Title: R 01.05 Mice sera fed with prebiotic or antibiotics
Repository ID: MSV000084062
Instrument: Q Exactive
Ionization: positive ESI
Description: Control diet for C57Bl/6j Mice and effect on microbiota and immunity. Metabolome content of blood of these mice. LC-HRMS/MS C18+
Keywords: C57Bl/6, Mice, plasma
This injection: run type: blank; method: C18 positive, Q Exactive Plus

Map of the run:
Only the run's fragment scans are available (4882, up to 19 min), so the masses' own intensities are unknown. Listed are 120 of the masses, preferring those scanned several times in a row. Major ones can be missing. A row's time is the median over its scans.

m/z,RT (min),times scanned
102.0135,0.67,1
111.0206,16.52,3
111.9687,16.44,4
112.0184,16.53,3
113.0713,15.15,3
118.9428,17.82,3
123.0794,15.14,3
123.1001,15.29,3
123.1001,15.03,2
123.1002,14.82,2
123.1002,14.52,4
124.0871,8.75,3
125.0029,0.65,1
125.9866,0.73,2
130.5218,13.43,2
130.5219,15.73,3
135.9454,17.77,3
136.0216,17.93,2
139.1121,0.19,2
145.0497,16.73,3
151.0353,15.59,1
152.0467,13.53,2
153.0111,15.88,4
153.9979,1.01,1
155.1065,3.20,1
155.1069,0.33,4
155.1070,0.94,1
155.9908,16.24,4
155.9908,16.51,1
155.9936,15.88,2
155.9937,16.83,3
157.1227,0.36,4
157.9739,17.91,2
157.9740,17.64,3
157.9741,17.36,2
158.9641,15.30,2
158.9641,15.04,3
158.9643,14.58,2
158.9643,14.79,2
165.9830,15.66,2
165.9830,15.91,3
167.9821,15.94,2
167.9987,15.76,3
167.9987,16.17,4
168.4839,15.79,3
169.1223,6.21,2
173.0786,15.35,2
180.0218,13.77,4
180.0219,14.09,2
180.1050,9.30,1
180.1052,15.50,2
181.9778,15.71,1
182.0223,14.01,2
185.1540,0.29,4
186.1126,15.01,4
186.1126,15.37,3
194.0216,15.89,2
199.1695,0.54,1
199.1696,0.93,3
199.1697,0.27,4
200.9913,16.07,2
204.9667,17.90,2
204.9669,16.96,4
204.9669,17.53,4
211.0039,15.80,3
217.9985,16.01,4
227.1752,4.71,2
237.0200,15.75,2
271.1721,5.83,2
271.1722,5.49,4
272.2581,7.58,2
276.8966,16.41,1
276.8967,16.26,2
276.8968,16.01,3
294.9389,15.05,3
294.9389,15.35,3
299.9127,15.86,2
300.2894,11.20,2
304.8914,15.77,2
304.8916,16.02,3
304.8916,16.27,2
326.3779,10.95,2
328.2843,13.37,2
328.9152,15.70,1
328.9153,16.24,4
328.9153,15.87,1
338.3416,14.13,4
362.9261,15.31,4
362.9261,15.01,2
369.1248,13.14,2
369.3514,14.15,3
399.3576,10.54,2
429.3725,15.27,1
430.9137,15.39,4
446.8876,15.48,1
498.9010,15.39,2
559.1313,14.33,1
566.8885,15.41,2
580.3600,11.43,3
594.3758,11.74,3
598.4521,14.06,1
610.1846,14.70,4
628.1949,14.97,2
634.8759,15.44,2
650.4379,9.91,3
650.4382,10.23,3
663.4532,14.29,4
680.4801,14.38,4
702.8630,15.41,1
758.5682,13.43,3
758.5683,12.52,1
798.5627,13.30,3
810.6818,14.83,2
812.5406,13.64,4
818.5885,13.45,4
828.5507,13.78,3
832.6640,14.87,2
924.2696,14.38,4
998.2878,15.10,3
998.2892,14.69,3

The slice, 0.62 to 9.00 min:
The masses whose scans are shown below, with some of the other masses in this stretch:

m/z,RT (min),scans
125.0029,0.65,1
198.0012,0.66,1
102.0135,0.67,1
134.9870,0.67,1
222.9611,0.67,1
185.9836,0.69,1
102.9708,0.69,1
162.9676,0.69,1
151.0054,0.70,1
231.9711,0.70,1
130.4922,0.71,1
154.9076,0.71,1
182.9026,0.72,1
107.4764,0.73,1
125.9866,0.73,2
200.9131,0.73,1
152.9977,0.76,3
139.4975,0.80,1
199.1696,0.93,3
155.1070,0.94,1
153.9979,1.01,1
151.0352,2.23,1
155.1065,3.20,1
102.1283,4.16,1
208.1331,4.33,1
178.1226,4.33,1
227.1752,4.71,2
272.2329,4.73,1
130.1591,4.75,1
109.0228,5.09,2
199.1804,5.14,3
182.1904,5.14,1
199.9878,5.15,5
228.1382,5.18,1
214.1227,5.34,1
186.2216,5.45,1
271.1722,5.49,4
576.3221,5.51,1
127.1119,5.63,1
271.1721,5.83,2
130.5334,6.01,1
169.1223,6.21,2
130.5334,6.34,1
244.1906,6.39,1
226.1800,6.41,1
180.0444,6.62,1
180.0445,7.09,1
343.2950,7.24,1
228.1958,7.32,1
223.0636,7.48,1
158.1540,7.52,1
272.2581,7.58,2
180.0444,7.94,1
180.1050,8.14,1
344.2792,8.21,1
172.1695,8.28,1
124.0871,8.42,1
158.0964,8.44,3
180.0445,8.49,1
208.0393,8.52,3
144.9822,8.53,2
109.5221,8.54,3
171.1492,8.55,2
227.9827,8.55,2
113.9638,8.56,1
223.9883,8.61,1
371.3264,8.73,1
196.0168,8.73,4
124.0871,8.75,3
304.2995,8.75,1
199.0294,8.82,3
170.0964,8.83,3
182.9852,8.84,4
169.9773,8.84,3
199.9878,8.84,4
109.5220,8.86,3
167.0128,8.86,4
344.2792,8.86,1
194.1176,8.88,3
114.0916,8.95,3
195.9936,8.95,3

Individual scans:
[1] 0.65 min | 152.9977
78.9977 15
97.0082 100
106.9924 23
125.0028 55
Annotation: Reads as metal adduct ion. This scan alone may not settle the call.

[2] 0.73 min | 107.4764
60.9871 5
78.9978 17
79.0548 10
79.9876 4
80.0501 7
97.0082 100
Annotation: No formula scored well. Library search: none.

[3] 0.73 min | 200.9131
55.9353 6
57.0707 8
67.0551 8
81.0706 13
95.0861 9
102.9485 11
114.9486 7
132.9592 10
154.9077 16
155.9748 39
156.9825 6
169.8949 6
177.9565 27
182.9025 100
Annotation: Reads as inorganic or metal-containing ion.

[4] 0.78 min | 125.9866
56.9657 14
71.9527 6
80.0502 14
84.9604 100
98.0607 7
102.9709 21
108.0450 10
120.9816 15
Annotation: Reads as calcium adduct ion (CaC3H4NO2+).

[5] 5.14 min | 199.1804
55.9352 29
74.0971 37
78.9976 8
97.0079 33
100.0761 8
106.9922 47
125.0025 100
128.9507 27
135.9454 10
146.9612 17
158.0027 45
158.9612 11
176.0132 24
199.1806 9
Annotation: Tentative composition C11H23N2O+. This scan alone may not settle the call. Much of the strong signal is not assigned to this ion.

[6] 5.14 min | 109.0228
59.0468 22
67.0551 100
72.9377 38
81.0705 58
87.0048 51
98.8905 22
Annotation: No formula scored well. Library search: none.

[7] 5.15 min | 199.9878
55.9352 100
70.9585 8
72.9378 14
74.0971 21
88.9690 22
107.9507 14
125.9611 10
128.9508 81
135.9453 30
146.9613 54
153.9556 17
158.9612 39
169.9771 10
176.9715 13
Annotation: Reads as inorganic or metal-containing ion.

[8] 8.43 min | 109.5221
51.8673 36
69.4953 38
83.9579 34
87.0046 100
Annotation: Reads as inorganic or metal-containing ion. This scan alone may not settle the call.

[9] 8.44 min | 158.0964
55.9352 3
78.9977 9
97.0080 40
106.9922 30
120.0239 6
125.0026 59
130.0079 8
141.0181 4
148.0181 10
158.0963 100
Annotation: Tentative composition C11H12N+. May be an in-source fragment. Much of the strong signal is not assigned to this ion.

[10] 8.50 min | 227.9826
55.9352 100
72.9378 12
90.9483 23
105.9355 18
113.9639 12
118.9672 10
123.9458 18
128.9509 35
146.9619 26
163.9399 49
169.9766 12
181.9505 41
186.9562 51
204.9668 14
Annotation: Reads as inorganic or metal-containing ion.

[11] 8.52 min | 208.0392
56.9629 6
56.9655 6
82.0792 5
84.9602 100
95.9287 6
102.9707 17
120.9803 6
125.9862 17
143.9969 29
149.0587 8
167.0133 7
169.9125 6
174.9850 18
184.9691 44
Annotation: Reads as calcium adduct ion (CaC7H10N3O2+).

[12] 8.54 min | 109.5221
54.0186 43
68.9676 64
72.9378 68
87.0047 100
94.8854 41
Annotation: Reads as inorganic or metal-containing ion.

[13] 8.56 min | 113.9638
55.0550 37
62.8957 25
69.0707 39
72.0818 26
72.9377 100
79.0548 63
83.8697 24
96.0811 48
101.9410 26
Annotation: Reads as iron adduct ion (FeC2H4NO+). This scan alone may not settle the call.

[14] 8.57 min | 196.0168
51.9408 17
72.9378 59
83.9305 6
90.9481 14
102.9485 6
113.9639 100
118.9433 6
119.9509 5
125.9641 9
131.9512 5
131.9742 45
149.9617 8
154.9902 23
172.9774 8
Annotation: Reads as inorganic or metal-containing ion.

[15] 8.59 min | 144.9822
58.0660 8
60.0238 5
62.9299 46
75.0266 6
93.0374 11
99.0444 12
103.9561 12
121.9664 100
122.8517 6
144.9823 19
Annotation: Reads as inorganic or metal-containing ion. This scan alone may not settle the call.

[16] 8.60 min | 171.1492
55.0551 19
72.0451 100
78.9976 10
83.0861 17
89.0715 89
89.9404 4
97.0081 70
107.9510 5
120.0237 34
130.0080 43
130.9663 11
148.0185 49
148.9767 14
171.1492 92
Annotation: Ion C9H19N2O+, likely [M+H]+ of C9H18N2O; structure open.

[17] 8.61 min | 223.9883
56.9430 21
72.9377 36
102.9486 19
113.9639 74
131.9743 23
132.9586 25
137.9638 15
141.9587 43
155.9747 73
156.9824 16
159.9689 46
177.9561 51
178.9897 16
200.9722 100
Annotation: Reads as inorganic or metal-containing ion.

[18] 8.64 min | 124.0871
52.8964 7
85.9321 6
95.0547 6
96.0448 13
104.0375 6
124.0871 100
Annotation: Tentative composition C6H10N3+.

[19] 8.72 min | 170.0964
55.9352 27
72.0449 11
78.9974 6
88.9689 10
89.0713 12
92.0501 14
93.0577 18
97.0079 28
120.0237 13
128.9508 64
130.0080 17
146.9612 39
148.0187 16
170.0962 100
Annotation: Tentative composition C12H12N+. Much of the strong signal is not assigned to this ion.

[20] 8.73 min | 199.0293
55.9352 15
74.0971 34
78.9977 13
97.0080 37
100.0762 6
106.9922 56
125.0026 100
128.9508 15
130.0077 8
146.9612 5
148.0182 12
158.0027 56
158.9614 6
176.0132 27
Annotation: No formula scored well. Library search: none.

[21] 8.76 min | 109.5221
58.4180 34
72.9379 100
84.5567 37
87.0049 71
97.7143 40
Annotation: Reads as inorganic or metal-containing ion. This scan alone may not settle the call.

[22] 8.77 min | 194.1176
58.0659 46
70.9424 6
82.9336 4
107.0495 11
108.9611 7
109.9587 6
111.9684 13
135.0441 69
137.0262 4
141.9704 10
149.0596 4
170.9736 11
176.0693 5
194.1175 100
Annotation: Tentative composition C11H16NO2+. The call may need more than this one scan.
Annotated peaks:
- m/z 194.1175 C11H16NO2+ precursor
- m/z 149.0596 C9H9O2+ (loss of C2H7N)
- m/z 135.0441 C8H7O2+ (loss of C3H9N)
- m/z 107.0495 C7H7O+ (loss of C4H9NO)
- m/z 58.0659 C3H8N+ (loss of C8H8O2)
Possible structures for C11H15NO2 [M+H]+ (probability):
- Butyl 4-aminobenzoate, CCCCOC(=O)c1ccc(N)cc1 19%
- none of these 81%

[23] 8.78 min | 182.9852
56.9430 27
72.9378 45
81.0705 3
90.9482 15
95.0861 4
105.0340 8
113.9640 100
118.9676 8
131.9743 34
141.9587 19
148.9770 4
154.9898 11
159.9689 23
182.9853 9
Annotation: Reads as inorganic or metal-containing ion.

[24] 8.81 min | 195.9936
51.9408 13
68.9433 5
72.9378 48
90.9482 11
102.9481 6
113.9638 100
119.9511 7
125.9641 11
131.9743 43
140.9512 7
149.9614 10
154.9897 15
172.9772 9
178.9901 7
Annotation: Reads as inorganic or metal-containing ion.

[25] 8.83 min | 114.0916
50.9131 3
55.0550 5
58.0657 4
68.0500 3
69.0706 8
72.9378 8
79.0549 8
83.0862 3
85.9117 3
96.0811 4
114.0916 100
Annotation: Ion C6H12NO+, likely [M+H]+ of C6H11NO; structure open.
Annotated peaks:
- m/z 114.0916 C6H12NO+ precursor
- m/z 96.0811 C6H10N+ (loss of H2O)
- m/z 79.0549 C6H7+ (loss of H2O + NH3)
- m/z 69.0706 C5H9+ (loss of CH3NO)
- m/z 68.0500 C4H6N+ (loss of C2H6O)
- m/z 58.0657 C3H8N+ (loss of C3H4O)
- m/z 55.0550 C4H7+ (loss of C2H5NO)
Possible structures (probability):
- Caprolactam, OC1=NCCCCC1 as [M+H]+ 6%
- Aminocaproic acid, NCCCCCC(=O)O as [M+H-H2O]+ 4%
- Leucine, CC(C)CC(N)C(=O)O as [M+H-H2O]+ 4%
- 3-iminohexan-2-one, CCCC(=N)C(C)=O as [M+H]+ 3%
- none of these 83%

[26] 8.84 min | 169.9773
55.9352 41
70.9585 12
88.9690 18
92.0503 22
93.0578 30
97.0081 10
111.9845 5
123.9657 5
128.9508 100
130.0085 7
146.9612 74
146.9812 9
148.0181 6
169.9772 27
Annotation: Reads as inorganic or metal-containing ion.

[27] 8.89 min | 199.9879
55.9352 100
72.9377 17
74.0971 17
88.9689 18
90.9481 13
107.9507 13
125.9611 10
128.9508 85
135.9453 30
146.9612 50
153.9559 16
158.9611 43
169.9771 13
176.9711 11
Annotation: Reads as inorganic or metal-containing ion.

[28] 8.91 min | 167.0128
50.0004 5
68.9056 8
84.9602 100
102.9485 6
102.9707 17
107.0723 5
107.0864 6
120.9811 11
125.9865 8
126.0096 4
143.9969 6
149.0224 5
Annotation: Reads as inorganic or metal-containing ion.

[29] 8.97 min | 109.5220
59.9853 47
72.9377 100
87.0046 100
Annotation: Reads as inorganic or metal-containing ion. This scan alone may not settle the call.

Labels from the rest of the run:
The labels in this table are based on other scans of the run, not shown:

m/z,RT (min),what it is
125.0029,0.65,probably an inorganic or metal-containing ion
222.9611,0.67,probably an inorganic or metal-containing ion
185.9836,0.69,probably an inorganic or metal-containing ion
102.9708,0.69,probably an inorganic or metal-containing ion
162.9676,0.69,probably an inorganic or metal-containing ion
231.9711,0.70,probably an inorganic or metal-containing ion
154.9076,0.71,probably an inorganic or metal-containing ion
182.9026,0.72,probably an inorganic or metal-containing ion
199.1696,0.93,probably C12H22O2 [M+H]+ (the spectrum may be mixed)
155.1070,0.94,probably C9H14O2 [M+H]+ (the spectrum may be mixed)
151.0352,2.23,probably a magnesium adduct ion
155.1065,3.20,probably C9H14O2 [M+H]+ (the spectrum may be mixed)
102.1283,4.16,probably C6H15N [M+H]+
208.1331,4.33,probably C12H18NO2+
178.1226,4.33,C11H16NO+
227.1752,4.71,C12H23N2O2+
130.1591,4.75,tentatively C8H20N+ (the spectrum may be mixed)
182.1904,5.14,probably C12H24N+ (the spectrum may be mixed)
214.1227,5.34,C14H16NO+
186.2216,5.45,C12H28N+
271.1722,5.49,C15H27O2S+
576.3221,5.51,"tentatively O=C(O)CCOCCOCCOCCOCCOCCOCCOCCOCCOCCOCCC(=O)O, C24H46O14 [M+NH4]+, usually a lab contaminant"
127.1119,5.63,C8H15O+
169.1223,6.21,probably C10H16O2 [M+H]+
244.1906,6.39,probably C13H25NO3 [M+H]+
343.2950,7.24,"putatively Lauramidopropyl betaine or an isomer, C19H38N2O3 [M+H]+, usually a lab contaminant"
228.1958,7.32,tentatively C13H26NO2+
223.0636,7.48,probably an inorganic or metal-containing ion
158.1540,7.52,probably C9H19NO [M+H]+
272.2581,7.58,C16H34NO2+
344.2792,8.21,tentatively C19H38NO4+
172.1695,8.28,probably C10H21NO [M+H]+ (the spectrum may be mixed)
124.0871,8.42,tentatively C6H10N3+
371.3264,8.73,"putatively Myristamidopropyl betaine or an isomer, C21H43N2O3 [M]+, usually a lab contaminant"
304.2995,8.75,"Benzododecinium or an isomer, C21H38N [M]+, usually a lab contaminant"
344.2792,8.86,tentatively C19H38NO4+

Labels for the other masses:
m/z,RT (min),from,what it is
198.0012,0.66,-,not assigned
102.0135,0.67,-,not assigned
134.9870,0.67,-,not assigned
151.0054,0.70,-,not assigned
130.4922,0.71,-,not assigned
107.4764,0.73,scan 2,not assigned
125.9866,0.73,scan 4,probably a calcium adduct ion
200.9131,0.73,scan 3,probably an inorganic or metal-containing ion
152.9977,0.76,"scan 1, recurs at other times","probably a metal adduct ion (perhaps background, or a peak's tail)"
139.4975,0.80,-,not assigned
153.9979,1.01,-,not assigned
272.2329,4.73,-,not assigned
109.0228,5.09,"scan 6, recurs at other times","not assigned (perhaps background, or a peak's tail)"
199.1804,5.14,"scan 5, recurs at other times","tentatively C11H23N2O+ (the spectrum may be mixed) (perhaps background, or a peak's tail)"
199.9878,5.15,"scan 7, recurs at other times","probably an inorganic or metal-containing ion (perhaps background, or a peak's tail)"
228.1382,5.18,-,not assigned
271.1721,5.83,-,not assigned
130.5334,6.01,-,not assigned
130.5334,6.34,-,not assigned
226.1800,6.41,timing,probably [M+H-H2O]+ of the molecule that gives 244.1906 (C13H25NO3)
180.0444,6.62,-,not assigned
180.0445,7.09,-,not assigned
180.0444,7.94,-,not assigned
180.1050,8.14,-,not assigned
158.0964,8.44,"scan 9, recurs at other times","tentatively C11H12N+ (the spectrum may be mixed) (perhaps background, or a peak's tail)"
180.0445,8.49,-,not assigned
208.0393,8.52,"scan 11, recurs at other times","probably a calcium adduct ion (perhaps background, or a peak's tail)"
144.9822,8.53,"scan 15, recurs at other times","probably an inorganic or metal-containing ion (perhaps background, or a peak's tail)"
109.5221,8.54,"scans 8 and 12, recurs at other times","probably an inorganic or metal-containing ion (perhaps background, or a peak's tail)"
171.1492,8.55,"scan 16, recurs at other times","probably C9H18N2O [M+H]+ (perhaps background, or a peak's tail)"
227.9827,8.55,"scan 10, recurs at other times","probably an inorganic or metal-containing ion (perhaps background, or a peak's tail)"
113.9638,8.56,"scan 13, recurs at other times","probably an iron adduct ion (perhaps background, or a peak's tail)"
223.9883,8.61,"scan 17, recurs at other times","probably an inorganic or metal-containing ion (perhaps background, or a peak's tail)"
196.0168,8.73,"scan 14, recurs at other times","probably an inorganic or metal-containing ion (perhaps background, or a peak's tail)"
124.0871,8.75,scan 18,tentatively C6H10N3+
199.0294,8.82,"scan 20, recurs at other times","not assigned (perhaps background, or a peak's tail)"
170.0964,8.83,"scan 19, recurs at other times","tentatively C12H12N+ (the spectrum may be mixed) (perhaps background, or a peak's tail)"
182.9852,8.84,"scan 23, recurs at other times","probably an inorganic or metal-containing ion (perhaps background, or a peak's tail)"
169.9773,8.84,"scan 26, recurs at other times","probably an inorganic or metal-containing ion (perhaps background, or a peak's tail)"
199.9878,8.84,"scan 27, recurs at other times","probably an inorganic or metal-containing ion (perhaps background, or a peak's tail)"
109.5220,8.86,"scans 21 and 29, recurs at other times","probably an inorganic or metal-containing ion (perhaps background, or a peak's tail)"
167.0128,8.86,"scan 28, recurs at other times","probably an inorganic or metal-containing ion (perhaps background, or a peak's tail)"
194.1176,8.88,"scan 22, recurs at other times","tentatively C11H16NO2+ (perhaps background, or a peak's tail)"
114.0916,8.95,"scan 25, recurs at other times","probably C6H11NO [M+H]+ (perhaps background, or a peak's tail)"
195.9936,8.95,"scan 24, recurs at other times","probably an inorganic or metal-containing ion (perhaps background, or a peak's tail)"

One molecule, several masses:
- At 6.39 min, 2 masses probably come from one molecule, C13H25NO3: 244.1906 [M+H]+ and 226.1800 [M+H-H2O]+.